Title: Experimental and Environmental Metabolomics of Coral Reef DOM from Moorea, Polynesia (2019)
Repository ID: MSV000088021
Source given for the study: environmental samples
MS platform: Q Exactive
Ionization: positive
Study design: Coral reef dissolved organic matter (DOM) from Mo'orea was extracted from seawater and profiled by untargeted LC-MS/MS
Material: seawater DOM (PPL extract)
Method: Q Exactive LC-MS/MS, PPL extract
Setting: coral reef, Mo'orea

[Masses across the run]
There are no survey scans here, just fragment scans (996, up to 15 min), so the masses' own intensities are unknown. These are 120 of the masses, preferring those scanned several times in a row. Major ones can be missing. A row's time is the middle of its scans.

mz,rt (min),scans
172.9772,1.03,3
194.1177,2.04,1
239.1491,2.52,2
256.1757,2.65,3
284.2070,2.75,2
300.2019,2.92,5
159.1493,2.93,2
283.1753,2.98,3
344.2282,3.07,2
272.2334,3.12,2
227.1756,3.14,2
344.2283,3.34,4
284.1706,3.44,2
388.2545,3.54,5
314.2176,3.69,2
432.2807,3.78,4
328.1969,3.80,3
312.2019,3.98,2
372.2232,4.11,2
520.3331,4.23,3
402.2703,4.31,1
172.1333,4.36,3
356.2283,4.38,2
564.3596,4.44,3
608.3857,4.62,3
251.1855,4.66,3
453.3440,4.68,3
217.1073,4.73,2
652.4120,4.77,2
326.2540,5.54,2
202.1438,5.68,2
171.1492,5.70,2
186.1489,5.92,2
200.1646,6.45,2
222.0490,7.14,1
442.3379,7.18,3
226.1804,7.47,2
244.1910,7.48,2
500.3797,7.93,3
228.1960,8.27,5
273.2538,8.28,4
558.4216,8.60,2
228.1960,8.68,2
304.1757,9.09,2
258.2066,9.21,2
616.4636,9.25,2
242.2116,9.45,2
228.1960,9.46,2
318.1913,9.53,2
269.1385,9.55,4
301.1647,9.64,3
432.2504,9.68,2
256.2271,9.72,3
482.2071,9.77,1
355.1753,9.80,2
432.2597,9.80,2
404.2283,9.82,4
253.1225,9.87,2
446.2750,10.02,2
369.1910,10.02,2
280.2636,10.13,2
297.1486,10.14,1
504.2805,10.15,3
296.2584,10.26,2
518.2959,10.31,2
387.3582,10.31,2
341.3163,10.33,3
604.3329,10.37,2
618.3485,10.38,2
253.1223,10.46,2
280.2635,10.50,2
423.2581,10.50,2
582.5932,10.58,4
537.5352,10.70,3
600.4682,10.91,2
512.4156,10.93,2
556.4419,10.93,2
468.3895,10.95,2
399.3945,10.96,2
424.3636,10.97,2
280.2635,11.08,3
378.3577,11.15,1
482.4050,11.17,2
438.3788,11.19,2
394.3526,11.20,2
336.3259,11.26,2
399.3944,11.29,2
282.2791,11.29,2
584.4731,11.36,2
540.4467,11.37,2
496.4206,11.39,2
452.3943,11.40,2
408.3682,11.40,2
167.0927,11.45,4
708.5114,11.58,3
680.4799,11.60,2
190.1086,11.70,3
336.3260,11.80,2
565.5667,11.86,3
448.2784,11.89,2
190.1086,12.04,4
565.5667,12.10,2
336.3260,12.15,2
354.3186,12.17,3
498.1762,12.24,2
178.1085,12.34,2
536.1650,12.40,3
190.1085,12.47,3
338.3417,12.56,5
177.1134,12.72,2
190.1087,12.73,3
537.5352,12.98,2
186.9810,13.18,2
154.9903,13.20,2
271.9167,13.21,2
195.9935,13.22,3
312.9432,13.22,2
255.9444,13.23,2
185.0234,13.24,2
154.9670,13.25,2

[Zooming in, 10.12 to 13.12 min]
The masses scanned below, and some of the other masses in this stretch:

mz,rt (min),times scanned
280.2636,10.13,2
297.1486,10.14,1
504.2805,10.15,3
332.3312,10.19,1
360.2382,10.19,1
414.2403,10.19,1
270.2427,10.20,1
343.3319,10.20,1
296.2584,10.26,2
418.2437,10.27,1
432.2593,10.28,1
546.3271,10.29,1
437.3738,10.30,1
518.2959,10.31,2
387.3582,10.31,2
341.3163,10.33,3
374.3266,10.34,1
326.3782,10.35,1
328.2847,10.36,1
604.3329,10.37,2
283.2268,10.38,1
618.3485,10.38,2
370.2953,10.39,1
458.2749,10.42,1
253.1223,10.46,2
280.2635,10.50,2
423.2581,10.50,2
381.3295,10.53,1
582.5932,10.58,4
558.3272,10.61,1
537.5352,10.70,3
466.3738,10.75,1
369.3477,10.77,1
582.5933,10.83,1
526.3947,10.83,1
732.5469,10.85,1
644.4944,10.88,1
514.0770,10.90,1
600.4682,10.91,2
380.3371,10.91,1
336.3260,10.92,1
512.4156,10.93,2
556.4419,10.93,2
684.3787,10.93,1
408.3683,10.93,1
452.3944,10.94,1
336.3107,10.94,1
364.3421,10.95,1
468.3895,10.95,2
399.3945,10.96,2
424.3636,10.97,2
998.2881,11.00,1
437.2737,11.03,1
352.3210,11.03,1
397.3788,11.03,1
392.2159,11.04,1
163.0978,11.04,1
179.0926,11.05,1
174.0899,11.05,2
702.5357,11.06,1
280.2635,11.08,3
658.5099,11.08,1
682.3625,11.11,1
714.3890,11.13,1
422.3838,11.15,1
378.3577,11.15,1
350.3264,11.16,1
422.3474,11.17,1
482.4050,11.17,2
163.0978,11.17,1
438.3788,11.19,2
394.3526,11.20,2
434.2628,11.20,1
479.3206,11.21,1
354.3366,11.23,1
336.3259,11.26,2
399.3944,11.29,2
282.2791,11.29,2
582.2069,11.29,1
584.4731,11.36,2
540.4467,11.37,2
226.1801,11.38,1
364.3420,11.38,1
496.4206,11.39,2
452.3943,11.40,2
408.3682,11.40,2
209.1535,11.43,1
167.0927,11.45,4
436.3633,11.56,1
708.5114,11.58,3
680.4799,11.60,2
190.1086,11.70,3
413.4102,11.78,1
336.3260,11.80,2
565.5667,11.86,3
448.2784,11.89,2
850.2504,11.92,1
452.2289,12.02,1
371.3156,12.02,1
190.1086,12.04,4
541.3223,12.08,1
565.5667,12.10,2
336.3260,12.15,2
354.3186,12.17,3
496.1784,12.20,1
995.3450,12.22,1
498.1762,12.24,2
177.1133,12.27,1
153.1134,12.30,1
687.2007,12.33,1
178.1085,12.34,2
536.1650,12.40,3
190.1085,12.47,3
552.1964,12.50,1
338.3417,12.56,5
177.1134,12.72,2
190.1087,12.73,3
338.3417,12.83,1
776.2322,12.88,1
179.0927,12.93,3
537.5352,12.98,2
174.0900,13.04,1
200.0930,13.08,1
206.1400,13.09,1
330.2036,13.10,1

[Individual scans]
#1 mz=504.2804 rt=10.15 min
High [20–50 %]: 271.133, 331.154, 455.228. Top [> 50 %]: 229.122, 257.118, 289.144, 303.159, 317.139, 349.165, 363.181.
Tentative composition C24H42NO10+. This scan alone may not settle the call. Some main peaks are unassigned, so the spectrum may be mixed.

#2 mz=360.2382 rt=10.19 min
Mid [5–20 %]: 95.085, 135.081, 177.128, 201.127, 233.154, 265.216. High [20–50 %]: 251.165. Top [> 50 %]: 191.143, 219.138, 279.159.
Likely formula C18H30O6 ([M+NH4]+, ion C18H34NO6+).
Peak assignments:
m/z 95.085 C7H11+
m/z 135.081 C9H11O+
m/z 177.128 C12H17O+
m/z 191.143 C13H19O+
m/z 233.154 C15H21O2+
m/z 251.165 C15H23O3+
m/z 265.216 C17H29O2+ loss of CH5NO4
m/z 279.159 C16H23O4+

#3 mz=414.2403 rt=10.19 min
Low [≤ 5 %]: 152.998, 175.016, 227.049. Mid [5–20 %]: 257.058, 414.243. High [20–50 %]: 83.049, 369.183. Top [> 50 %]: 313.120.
Losses from the precursor: C2H7N to 369.183. Ranked ion formulas (unconfirmed): C21H37NO5P+ 0.23.

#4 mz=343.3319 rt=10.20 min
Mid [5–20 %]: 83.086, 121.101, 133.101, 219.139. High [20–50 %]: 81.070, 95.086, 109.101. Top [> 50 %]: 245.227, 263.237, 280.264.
By mass alone: 133.101 C10H13+, 121.101 C9H13+, 109.101 C8H13+, 95.086 C7H11+, 83.086 C6H11+, 81.070 C6H9+. Ranked ion formulas (unconfirmed): C20H43N2O2+ 0.15.

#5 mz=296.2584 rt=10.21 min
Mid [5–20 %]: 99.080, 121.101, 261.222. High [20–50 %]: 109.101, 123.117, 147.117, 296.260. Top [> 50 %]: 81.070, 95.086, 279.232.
Ion formula C18H34NO2+; adduct and structure open.
Peak assignments:
m/z 81.070 C6H9+
m/z 95.086 C7H11+
m/z 99.080 C6H11O+ loss of C12H23NO
m/z 109.101 C8H13+ loss of C10H21NO2
m/z 121.101 C9H13+ loss of C9H21NO2
m/z 123.117 C9H15+ loss of C9H19NO2
m/z 147.117 C11H15+
m/z 261.222 C18H29O+ loss of H2O + NH3
m/z 279.232 C18H31O2+ loss of NH3
m/z 296.260 precursor

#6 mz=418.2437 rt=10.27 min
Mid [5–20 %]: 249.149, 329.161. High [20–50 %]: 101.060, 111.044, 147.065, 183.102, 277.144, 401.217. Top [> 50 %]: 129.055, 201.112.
Ion formula C20H36NO8+; adduct and structure open.
Peak assignments:
m/z 101.060 C5H9O2+
m/z 111.044 C6H7O2+
m/z 129.055 C6H9O3+
m/z 147.065 C6H11O4+
m/z 183.102 C10H15O3+
m/z 201.112 C10H17O4+
m/z 329.161 C16H25O7+ loss of C4H11NO
m/z 401.217 C20H33O8+ loss of NH3

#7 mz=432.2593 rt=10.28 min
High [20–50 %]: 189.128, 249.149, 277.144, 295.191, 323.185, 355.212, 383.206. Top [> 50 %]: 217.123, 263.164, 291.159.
Tentative composition C21H38NO8+.
Peak assignments:
m/z 189.128 C13H17O+
m/z 217.123 C14H17O2+
m/z 295.191 C17H27O4+ loss of C4H11NO4
m/z 323.185 C18H27O5+
m/z 355.212 C19H31O6+ loss of C2H7NO2
m/z 383.206 C20H31O7+

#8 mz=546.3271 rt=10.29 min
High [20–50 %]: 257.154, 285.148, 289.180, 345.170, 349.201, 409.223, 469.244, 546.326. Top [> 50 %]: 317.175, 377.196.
Tentative composition C27H48NO10+. Some main peaks are unassigned, so the spectrum may be mixed.

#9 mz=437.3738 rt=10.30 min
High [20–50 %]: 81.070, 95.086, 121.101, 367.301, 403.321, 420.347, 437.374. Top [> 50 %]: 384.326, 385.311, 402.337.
Losses from the precursor: NH3 to 420.347, H2O + NH3 to 402.337. Ranked ion formulas (unconfirmed): C26H49N2O3+ 0.95. If right, neutral C26H48N2O3, [M+H]+. If C26H49N2O3+: assigned product ions: 420.347 C26H46NO3+, 402.337 C26H44NO2+, 384.326 C26H42NO+, 121.101 C9H13+, 95.086 C7H11+, 81.070 C6H9+. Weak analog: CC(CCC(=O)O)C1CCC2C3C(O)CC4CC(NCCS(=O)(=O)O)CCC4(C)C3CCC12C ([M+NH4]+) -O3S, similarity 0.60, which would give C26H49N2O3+.

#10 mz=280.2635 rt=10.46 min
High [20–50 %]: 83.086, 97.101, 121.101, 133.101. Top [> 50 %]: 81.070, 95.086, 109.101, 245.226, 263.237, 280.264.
Ion formula C18H34NO+; adduct and structure open.
Peak assignments:
m/z 81.070 C6H9+ loss of C12H25NO
m/z 83.086 C6H11+ loss of C12H23NO
m/z 95.086 C7H11+ loss of C11H23NO
m/z 97.101 C7H13+ loss of C11H21NO
m/z 109.101 C8H13+ loss of C10H21NO
m/z 121.101 C9H13+ loss of C9H21NO
m/z 133.101 C10H13+
m/z 245.226 C18H29+ loss of H2O + NH3
m/z 263.237 C18H31O+ loss of NH3
m/z 280.264 precursor

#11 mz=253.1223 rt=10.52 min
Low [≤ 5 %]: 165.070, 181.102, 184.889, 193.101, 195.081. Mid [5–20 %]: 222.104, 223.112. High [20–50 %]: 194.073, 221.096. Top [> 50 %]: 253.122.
Ion formula C17H17O2+; adduct and structure open.
Peak assignments:
m/z 165.070 C13H9+ loss of C4H8O2
m/z 181.102 C14H13+ loss of C3H4O2
m/z 194.073 C14H10O+•
m/z 195.081 C14H11O+ loss of C3H6O
m/z 221.096 C16H13O+ loss of CH4O
m/z 222.104 C16H14O+•
m/z 223.112 C16H15O+ loss of CH2O
m/z 253.122 precursor

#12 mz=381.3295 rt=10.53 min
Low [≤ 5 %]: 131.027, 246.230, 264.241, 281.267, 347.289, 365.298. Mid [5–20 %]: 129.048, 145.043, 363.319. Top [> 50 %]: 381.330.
Losses from the precursor: H2O to 363.319.

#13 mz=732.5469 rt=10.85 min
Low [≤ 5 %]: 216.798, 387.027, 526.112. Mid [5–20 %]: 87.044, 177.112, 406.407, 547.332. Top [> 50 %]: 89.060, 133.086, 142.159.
Tentative composition C36H78NO13+. Class: Organooxygen compounds.
Peak assignments:
m/z 87.044 C4H7O2+
m/z 89.060 C4H9O2+
m/z 133.086 C6H13O3+
m/z 177.112 C8H17O4+
m/z 547.332 C24H51O13+ loss of C12H27N

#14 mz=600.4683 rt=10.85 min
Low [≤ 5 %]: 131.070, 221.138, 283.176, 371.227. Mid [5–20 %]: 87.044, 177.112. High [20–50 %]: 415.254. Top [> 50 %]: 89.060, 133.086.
Likely Polidocanol, CCCCCCCCCCCCOCCOCCOCCOCCOCCOCCOCCOCCOCCO or a close isomer (C30H62O10, [M+NH4]+).
Peak assignments:
m/z 87.044 C4H7O2+
m/z 89.060 C4H9O2+
m/z 133.086 C6H13O3+
m/z 177.112 C8H17O4+
m/z 415.254 C18H39O10+ loss of C12H27N

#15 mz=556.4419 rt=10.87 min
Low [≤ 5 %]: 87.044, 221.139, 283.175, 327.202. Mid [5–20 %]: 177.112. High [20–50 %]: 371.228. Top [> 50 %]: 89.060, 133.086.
Likely Octaethylene glycol monododecyl ether, CCCCCCCCCCCCOCCOCCOCCOCCOCCOCCOCCOCCO or a close isomer (C28H58O9, [M+NH4]+).
Peak assignments:
m/z 87.044 C4H7O2+
m/z 89.060 C4H9O2+
m/z 133.086 C6H13O3+
m/z 177.112 C8H17O4+
m/z 371.228 C16H35O9+ loss of C12H27N

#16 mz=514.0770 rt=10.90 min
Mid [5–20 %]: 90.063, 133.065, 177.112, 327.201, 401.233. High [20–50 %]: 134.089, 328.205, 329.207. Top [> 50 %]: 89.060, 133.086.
By mass alone: 89.060 C4H9O2+.

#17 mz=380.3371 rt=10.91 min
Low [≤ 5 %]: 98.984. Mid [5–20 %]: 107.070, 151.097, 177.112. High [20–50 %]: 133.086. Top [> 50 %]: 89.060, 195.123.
[M+NH4]+ of C20H42O5; a weak lead is 3,6,9,12-Tetraoxatetracosan-1-ol, CCCCCCCCCCCCOCCOCCOCCOCCO or something close to it.
Peak assignments:
m/z 107.070 C4H11O3+
m/z 151.097 C6H15O4+
m/z 195.123 C8H19O5+ loss of C12H27N

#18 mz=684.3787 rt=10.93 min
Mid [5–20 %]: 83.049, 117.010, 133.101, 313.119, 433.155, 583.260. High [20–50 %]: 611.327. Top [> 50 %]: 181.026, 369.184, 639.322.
Losses from the precursor: C2H7N to 639.322. By mass alone: 133.101 C10H13+. Ranked ion formulas (unconfirmed): C35H60NO8P2+ 0.09.

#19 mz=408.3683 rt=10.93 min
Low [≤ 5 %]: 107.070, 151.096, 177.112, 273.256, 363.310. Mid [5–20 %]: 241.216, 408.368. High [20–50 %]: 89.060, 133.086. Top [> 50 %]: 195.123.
Likely formula C22H46O5 ([M+NH4]+, ion C22H50NO5+).
Peak assignments:
m/z 195.123 C8H19O5+
m/z 363.310 C20H43O5+ loss of C2H7N
m/z 408.368 precursor
Possible structures for C22H46O5 [M+NH4]+ (probability):
2-[2-[2-(2-tetradecoxyethoxy)ethoxy]ethoxy]ethanol, CCCCCCCCCCCCCCOCCOCCOCCOCCO, p=0.30
CCCCCCCCCCCCC(C)OCCOCCOCCOCCO (in silico), p=0.03
other, p=0.67

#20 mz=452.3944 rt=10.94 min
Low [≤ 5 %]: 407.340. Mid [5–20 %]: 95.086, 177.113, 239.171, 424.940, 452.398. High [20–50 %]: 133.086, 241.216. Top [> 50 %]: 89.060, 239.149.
Likely CCCCCCCCCCCCCCOCCOCCOCCOCCOCCO or a close isomer (C24H50O6, [M+NH4]+).
Peak assignments:
m/z 95.086 C7H11+
m/z 239.149 C10H23O6+
m/z 241.216 C15H29O2+
m/z 452.398 precursor

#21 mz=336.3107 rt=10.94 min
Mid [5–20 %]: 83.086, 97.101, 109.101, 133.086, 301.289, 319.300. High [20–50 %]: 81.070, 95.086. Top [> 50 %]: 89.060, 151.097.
Likely Triethylene Glycol Monododecyl Ether, CCCCCCCCCCCCOCCOCCOCCO or a close isomer (C18H38O4, [M+NH4]+). Class: Organooxygen compounds.
Peak assignments:
m/z 81.070 C6H9+
m/z 83.086 C6H11+
m/z 95.086 C7H11+
m/z 97.101 C7H13+
m/z 109.101 C8H13+
m/z 151.097 C6H15O4+ loss of C12H27N

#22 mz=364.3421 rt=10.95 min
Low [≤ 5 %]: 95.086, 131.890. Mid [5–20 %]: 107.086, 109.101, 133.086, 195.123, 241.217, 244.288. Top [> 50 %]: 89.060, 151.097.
Likely formula C20H42O4 ([M+NH4]+, ion C20H46NO4+). Class: Organooxygen compounds.
Peak assignments:
m/z 95.086 C7H11+
m/z 107.086 C8H11+
m/z 109.101 C8H13+
m/z 151.097 C6H15O4+
Possible structures for C20H42O4 [M+NH4]+ (probability):
2-[2-(2-tetradecoxyethoxy)ethoxy]ethanol, CCCCCCCCCCCCCCOCCOCCOCCO, p=0.51
2-[2-(2-tetradecan-2-yloxyethoxy)ethoxy]ethanol, CCCCCCCCCCCCC(C)OCCOCCOCCO, p=0.05
other, p=0.44

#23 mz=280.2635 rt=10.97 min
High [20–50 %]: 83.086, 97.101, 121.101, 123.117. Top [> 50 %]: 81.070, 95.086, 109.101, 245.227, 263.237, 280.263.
Ion formula C18H34NO+; adduct and structure open.
Peak assignments:
m/z 81.070 C6H9+ loss of C12H25NO
m/z 83.086 C6H11+ loss of C12H23NO
m/z 95.086 C7H11+ loss of C11H23NO
m/z 97.101 C7H13+ loss of C11H21NO
m/z 109.101 C8H13+ loss of C10H21NO
m/z 121.101 C9H13+ loss of C9H21NO
m/z 123.117 C9H15+ loss of C9H19NO
m/z 245.227 C18H29+ loss of H2O + NH3
m/z 263.237 C18H31O+ loss of NH3
m/z 280.263 precursor

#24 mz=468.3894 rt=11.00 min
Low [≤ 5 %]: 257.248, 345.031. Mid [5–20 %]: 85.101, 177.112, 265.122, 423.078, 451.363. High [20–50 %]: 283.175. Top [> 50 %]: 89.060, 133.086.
Likely formula C24H50O7 ([M+NH4]+, ion C24H54NO7+).
Peak assignments:
m/z 85.101 C6H13+
m/z 283.175 C12H27O7+ loss of C12H27N
m/z 451.363 C24H51O7+ loss of NH3
Possible structures for C24H50O7 [M+NH4]+ (probability):
Hexaethylene glycol monododecyl ether, CCCCCCCCCCCCOCCOCCOCCOCCOCCOCCO, p=0.38
CCCCCCCCCCC(C)OCCOCCOCCOCCOCCOCCO (in silico), p=0.05
other, p=0.57

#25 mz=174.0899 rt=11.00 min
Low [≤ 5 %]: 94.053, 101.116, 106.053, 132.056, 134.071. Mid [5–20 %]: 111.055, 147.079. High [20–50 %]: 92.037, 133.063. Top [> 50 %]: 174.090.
Losses from the precursor: HCN to 147.079.

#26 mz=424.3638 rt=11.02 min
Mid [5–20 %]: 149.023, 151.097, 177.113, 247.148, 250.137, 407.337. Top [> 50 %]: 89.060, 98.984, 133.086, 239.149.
Likely Laureth-5, CCCCCCCCCCCCOCCOCCOCCOCCOCCO or a close isomer (C22H46O6, [M+NH4]+).
Peak assignments:
m/z 151.097 C6H15O4+
m/z 239.149 C10H23O6+ loss of C12H27N
m/z 407.337 C22H47O6+ loss of NH3

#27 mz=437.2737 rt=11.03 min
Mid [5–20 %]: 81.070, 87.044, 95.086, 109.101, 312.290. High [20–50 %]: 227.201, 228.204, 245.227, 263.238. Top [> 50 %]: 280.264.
By mass alone: 109.101 C8H13+, 95.086 C7H11+, 87.044 C4H7O2+, 81.070 C6H9+.

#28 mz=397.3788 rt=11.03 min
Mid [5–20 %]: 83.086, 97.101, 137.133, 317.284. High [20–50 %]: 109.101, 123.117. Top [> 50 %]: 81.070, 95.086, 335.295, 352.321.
Losses from the precursor: C2H7N to 352.321. By mass alone: 137.133 C10H17+, 123.117 C9H15+, 109.101 C8H13+, 97.101 C7H13+, 95.086 C7H11+, 83.086 C6H11+, 81.070 C6H9+. Ranked ion formulas (unconfirmed): C24H49N2O2+ 0.11.

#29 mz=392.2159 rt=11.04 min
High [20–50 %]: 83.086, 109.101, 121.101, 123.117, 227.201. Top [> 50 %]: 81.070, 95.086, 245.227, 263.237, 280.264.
By mass alone: 123.117 C9H15+, 121.101 C9H13+, 109.101 C8H13+, 95.086 C7H11+, 83.086 C6H11+, 81.070 C6H9+.

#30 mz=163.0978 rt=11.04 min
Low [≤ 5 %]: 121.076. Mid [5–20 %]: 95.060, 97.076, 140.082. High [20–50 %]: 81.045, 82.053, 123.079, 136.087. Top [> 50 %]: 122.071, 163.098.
Ion formula C8H11N4+; adduct and structure open.
Peak assignments:
m/z 81.045 C4H5N2+ loss of C4H6N2
m/z 95.060 C5H7N2+ loss of C3H4N2
m/z 97.076 C5H9N2+ loss of C3H2N2
m/z 122.071 C6H8N3+ loss of C2H3N
m/z 123.079 C6H9N3+•
m/z 136.087 C7H10N3+ loss of HCN
m/z 163.098 precursor

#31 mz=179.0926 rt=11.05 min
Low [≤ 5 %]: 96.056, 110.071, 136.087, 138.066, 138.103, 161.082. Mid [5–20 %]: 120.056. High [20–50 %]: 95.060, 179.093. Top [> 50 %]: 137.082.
Ion formula C8H11N4O+; adduct and structure open.
Peak assignments:
m/z 95.060 C5H7N2+ loss of C3H4N2O
m/z 110.071 C5H8N3+ loss of C3H3NO
m/z 120.056 C6H6N3+ loss of C2H5NO
m/z 137.082 C6H9N4+ loss of C2H2O
m/z 161.082 C8H9N4+ loss of H2O
m/z 179.093 precursor

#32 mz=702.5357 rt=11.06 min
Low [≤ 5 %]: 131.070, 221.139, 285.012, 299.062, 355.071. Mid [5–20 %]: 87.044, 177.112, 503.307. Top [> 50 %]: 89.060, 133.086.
Tentative composition C35H76NO12+.
Peak assignments:
m/z 87.044 C4H7O2+
m/z 89.060 C4H9O2+
m/z 133.086 C6H13O3+
m/z 177.112 C8H17O4+
m/z 503.307 C22H47O12+ loss of C13H29N
Possible structures for C35H72O12 [M+NH4]+ (probability):
CCCCCCCCCCCCCOCCOCCOCCOCCOCCOCCOCCOCCOCCOCCOCCO, p=0.41
other, p=0.59

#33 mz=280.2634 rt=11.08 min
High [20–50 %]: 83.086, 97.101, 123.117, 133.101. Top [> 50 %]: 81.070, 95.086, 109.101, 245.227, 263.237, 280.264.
Ion formula C18H34NO+; adduct and structure open.
Peak assignments:
m/z 81.070 C6H9+ loss of C12H25NO
m/z 83.086 C6H11+ loss of C12H23NO
m/z 95.086 C7H11+ loss of C11H23NO
m/z 97.101 C7H13+ loss of C11H21NO
m/z 109.101 C8H13+ loss of C10H21NO
m/z 123.117 C9H15+ loss of C9H19NO
m/z 133.101 C10H13+
m/z 245.227 C18H29+ loss of H2O + NH3
m/z 263.237 C18H31O+ loss of NH3
m/z 280.264 precursor

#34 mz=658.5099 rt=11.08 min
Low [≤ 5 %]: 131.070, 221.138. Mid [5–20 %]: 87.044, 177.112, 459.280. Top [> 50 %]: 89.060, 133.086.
Likely formula C33H68O11 ([M+NH4]+, ion C33H72NO11+).
Peak assignments:
m/z 87.044 C4H7O2+
m/z 89.060 C4H9O2+
m/z 133.086 C6H13O3+
m/z 177.112 C8H17O4+
m/z 459.280 C20H43O11+ loss of C13H29N
Possible structures for C33H68O11 [M+NH4]+ (probability):
C13-Alcohol-10-ethoxylate, CCCCCCCCCCCCCOCCOCCOCCOCCOCCOCCOCCOCCOCCOCCO, p=0.23
CCCCCCCCCCCC(C)OCCOCCOCCOCCOCCOCCOCCOCCOCCOCCO, p=0.20
CC(C)CCCCCCCCCCOCCOCCOCCOCCOCCOCCOCCOCCOCCOCCO, p=0.05
other, p=0.52

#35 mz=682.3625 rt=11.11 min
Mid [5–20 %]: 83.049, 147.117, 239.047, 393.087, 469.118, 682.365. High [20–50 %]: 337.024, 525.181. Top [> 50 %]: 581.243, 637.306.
Losses from the precursor: C2H7N to 637.306. By mass alone: 147.117 C11H15+.

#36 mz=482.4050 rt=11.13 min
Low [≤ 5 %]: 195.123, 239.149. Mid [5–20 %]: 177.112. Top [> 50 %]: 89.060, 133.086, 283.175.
Likely formula C25H52O7 ([M+NH4]+, ion C25H56NO7+). Class: Organooxygen compounds.
Peak assignments:
m/z 195.123 C8H19O5+
m/z 239.149 C10H23O6+
m/z 283.175 C12H27O7+ loss of C13H29N
Possible structures for C25H52O7 [M+NH4]+ (probability):
CCCCCCCCCCCCCOCCOCCOCCOCCOCCOCCO, p=0.27
CCCCCCCCCCCC(C)OCCOCCOCCOCCOCCOCCO (in silico), p=0.08
other, p=0.65

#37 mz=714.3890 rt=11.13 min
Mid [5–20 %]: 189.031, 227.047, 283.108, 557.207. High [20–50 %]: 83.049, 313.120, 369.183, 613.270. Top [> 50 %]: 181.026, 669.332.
Losses from the precursor: C2H7N to 669.332.

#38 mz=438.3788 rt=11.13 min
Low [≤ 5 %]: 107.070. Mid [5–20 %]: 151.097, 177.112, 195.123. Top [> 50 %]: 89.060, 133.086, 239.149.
Likely formula C23H48O6 ([M+NH4]+, ion C23H52NO6+).
Peak assignments:
m/z 151.097 C6H15O4+
m/z 195.123 C8H19O5+
m/z 239.149 C10H23O6+ loss of C13H29N
Possible structures for C23H48O6 [M+NH4]+ (probability):
2-[2-[2-[2-(2-tridecoxyethoxy)ethoxy]ethoxy]ethoxy]ethanol, CCCCCCCCCCCCCOCCOCCOCCOCCOCCO, p=0.20
CCCCCCCCCCCC(C)OCCOCCOCCOCCOCCO (in silico), p=0.11
other, p=0.69

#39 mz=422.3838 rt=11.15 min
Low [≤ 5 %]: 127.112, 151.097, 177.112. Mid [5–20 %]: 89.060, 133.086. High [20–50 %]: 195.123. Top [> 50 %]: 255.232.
Ion formula C23H52NO5+; adduct and structure open. Some main peaks are unassigned, so the spectrum may be mixed.

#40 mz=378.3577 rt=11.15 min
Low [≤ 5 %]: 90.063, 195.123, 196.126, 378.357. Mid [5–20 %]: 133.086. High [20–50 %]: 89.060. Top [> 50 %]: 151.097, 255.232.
Ion formula C21H48NO4+; adduct and structure open.
Peak assignments:
m/z 151.097 C6H15O4+
m/z 378.357 precursor

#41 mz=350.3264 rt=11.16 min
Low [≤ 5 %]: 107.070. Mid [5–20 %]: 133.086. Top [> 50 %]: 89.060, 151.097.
Likely 2-[2-(2-tridecoxyethoxy)ethoxy]ethanol, CCCCCCCCCCCCCOCCOCCOCCO or a close isomer (C19H40O4, [M+NH4]+). Class: Organooxygen compounds.
Peak assignments:
m/z 107.070 C4H11O3+
m/z 151.097 C6H15O4+ loss of C13H29N

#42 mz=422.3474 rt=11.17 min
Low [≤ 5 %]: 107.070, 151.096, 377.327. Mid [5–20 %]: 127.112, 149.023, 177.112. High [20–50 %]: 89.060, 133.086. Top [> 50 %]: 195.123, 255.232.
Likely formula C22H44O6 ([M+NH4]+, ion C22H48NO6+). This scan alone may not settle the call.
Peak assignments:
m/z 127.112 C8H15O+
m/z 151.096 C6H15O4+
m/z 195.123 C8H19O5+
m/z 377.327 C21H45O5+ loss of CH3NO
Possible structures for C22H44O6 [M+NH4]+ (probability):
2-[2-[2-(2-hydroxyethoxy)ethoxy]ethoxy]ethyl tetradecanoate, CCCCCCCCCCCCCC(=O)OCCOCCOCCOCCO, p=0.35
other, p=0.65

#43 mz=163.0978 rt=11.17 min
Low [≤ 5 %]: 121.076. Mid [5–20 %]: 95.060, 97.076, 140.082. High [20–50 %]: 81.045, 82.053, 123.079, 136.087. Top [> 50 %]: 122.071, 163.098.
Ion formula C8H11N4+; adduct and structure open.
Peak assignments:
m/z 81.045 C4H5N2+ loss of C4H6N2
m/z 95.060 C5H7N2+ loss of C3H4N2
m/z 97.076 C5H9N2+ loss of C3H2N2
m/z 122.071 C6H8N3+ loss of C2H3N
m/z 123.079 C6H9N3+•
m/z 136.087 C7H10N3+ loss of HCN
m/z 163.098 precursor

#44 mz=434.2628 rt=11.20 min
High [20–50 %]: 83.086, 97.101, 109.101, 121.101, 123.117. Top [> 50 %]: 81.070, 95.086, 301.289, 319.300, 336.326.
By mass alone: 123.117 C9H15+, 121.101 C9H13+, 109.101 C8H13+, 97.101 C7H13+, 95.086 C7H11+, 83.086 C6H11+, 81.070 C6H9+.

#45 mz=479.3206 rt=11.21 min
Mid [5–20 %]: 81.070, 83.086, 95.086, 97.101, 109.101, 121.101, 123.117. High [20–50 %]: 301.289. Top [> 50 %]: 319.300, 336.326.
By mass alone: 123.117 C9H15+, 121.101 C9H13+, 109.101 C8H13+, 97.101 C7H13+, 95.086 C7H11+, 83.086 C6H11+, 81.070 C6H9+.

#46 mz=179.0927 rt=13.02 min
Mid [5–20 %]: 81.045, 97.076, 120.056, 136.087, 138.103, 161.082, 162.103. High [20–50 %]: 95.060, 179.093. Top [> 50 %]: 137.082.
Likely formula C8H10N4O ([M+H]+, ion C8H11N4O+).
Peak assignments:
m/z 81.045 C4H5N2+ loss of C4H6N2O
m/z 95.060 C5H7N2+ loss of C3H4N2O
m/z 97.076 C5H9N2+ loss of C3H2N2O
m/z 120.056 C6H6N3+ loss of C2H5NO
m/z 136.087 C7H10N3+ loss of HNCO
m/z 137.082 C6H9N4+ loss of C2H2O
m/z 161.082 C8H9N4+ loss of H2O
m/z 179.093 precursor

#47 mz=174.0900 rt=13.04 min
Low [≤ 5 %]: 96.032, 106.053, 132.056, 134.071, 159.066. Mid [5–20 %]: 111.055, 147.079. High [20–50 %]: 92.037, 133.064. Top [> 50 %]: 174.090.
Losses from the precursor: HCN to 147.079.

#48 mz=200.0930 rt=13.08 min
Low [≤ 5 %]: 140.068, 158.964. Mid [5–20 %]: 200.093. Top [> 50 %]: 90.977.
Ion formula C10H10N5+; adduct and structure open. This scan alone may not settle the call. Some main peaks are unassigned, so the spectrum may be mixed.

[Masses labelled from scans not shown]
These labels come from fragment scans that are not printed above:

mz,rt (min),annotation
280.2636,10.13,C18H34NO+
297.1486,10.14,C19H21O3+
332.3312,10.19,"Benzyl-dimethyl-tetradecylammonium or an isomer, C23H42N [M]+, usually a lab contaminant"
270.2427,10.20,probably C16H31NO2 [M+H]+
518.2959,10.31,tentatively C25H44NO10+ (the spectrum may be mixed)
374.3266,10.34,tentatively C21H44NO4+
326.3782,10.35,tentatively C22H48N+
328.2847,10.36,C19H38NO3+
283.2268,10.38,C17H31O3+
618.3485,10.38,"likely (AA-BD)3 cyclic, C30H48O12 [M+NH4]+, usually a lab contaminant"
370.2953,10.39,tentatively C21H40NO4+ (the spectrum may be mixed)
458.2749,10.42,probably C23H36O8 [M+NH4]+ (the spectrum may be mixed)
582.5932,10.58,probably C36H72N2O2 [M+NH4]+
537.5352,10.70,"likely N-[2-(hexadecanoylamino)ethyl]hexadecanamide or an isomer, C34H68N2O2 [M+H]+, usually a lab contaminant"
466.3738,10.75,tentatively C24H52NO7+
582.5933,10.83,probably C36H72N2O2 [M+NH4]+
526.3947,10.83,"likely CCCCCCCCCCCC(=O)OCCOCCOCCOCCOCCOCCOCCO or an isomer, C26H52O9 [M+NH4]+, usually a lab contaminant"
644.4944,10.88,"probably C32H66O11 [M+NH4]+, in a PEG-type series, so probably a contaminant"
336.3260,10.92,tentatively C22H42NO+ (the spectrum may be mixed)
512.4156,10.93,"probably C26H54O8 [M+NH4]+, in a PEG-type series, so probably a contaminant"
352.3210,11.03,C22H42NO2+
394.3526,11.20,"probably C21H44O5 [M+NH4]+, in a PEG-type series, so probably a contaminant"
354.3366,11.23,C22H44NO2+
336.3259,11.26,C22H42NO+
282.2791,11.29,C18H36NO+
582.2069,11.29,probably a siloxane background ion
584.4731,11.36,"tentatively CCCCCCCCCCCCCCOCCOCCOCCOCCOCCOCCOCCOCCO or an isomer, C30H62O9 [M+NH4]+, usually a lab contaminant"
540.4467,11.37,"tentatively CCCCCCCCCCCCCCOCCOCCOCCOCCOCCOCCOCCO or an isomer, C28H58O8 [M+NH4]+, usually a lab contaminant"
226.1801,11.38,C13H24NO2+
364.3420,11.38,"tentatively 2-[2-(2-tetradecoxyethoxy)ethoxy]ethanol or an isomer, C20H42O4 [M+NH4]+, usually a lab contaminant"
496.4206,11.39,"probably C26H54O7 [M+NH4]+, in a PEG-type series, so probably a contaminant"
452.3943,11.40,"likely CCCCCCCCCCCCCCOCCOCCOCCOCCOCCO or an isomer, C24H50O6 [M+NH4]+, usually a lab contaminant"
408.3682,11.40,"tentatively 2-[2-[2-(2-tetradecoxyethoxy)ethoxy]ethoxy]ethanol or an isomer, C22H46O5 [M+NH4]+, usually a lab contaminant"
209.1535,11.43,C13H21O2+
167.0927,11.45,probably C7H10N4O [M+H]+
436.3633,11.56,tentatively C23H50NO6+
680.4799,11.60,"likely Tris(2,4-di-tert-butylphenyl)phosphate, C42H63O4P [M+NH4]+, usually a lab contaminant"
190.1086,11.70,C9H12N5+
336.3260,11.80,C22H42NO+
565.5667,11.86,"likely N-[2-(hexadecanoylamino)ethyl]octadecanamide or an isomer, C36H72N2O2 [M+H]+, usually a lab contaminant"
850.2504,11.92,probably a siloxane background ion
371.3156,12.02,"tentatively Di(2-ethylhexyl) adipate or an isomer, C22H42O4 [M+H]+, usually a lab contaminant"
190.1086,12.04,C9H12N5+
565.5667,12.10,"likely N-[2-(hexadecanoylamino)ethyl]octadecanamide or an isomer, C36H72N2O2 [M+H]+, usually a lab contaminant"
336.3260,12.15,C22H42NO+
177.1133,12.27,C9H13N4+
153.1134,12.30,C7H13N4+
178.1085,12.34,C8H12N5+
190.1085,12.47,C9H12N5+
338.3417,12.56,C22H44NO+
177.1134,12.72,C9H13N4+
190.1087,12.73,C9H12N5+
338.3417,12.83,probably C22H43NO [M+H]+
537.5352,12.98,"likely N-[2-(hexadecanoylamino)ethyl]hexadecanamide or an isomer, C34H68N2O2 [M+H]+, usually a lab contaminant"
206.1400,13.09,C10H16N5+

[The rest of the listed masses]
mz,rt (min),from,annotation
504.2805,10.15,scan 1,tentatively C24H42NO10+ (the spectrum may be mixed)
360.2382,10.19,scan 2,probably C18H30O6 [M+NH4]+
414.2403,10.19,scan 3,unknown
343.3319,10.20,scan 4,unknown
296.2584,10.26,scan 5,C18H34NO2+
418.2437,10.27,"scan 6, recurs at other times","C20H36NO8+ (perhaps background, or a peak's tail)"
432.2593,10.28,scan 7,tentatively C21H38NO8+
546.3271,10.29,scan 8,tentatively C27H48NO10+ (the spectrum may be mixed)
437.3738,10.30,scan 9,unknown
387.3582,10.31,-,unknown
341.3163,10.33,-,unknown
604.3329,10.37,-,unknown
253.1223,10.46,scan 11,C17H17O2+
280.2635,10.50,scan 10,C18H34NO+
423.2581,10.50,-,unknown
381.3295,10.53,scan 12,unknown
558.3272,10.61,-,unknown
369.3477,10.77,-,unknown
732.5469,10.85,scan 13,"tentatively C36H78NO13+, in a PEG-type series, so probably a contaminant"
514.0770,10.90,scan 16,unknown
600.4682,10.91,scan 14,"likely Polidocanol or an isomer, C30H62O10 [M+NH4]+, usually a lab contaminant"
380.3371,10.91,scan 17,"tentatively 3,6,9,12-Tetraoxatetracosan-1-ol or an isomer, C20H42O5 [M+NH4]+, usually a lab contaminant"
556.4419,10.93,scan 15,"likely Octaethylene glycol monododecyl ether or an isomer, C28H58O9 [M+NH4]+, usually a lab contaminant"
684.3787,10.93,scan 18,unknown
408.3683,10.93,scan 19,"probably C22H46O5 [M+NH4]+, in a PEG-type series, so probably a contaminant"
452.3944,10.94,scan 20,"likely CCCCCCCCCCCCCCOCCOCCOCCOCCOCCO or an isomer, C24H50O6 [M+NH4]+, usually a lab contaminant"
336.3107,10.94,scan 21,"likely Triethylene Glycol Monododecyl Ether or an isomer, C18H38O4 [M+NH4]+, usually a lab contaminant"
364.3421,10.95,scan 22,"probably C20H42O4 [M+NH4]+, in a PEG-type series, so probably a contaminant"
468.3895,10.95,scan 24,"probably C24H50O7 [M+NH4]+, in a PEG-type series, so probably a contaminant"
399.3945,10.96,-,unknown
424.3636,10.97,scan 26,"likely Laureth-5 or an isomer, C22H46O6 [M+NH4]+, usually a lab contaminant"
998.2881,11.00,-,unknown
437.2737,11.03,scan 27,unknown
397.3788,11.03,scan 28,unknown
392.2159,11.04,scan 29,unknown
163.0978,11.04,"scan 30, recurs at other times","C8H11N4+ (perhaps background, or a peak's tail)"
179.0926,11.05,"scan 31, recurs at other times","C8H11N4O+ (perhaps background, or a peak's tail)"
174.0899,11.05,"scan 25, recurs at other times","unknown (perhaps background, or a peak's tail)"
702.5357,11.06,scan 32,tentatively C35H76NO12+
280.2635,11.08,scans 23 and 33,C18H34NO+
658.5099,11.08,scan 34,probably C33H68O11 [M+NH4]+
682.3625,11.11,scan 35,unknown
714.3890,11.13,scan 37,unknown
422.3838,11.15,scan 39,probably C23H52NO5+ (the spectrum may be mixed)
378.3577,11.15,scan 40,C21H48NO4+
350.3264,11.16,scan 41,"likely 2-[2-(2-tridecoxyethoxy)ethoxy]ethanol or an isomer, C19H40O4 [M+NH4]+, usually a lab contaminant"
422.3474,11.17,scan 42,probably C22H44O6 [M+NH4]+
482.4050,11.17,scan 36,"probably C25H52O7 [M+NH4]+, in a PEG-type series, so probably a contaminant"
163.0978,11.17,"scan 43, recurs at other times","C8H11N4+ (perhaps background, or a peak's tail)"
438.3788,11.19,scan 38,"probably C23H48O6 [M+NH4]+, in a PEG-type series, so probably a contaminant"
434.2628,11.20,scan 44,unknown
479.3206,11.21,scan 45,unknown
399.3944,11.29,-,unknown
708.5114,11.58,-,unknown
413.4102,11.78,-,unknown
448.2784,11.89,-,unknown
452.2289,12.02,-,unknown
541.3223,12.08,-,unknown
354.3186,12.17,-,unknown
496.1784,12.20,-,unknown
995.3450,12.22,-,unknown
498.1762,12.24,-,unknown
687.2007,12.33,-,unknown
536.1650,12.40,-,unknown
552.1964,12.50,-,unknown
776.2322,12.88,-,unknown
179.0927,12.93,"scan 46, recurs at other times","probably C8H10N4O [M+H]+ (perhaps background, or a peak's tail)"
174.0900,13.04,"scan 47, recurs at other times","unknown (perhaps background, or a peak's tail)"
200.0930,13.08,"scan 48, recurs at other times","probably C10H10N5+ (the spectrum may be mixed) (perhaps background, or a peak's tail)"
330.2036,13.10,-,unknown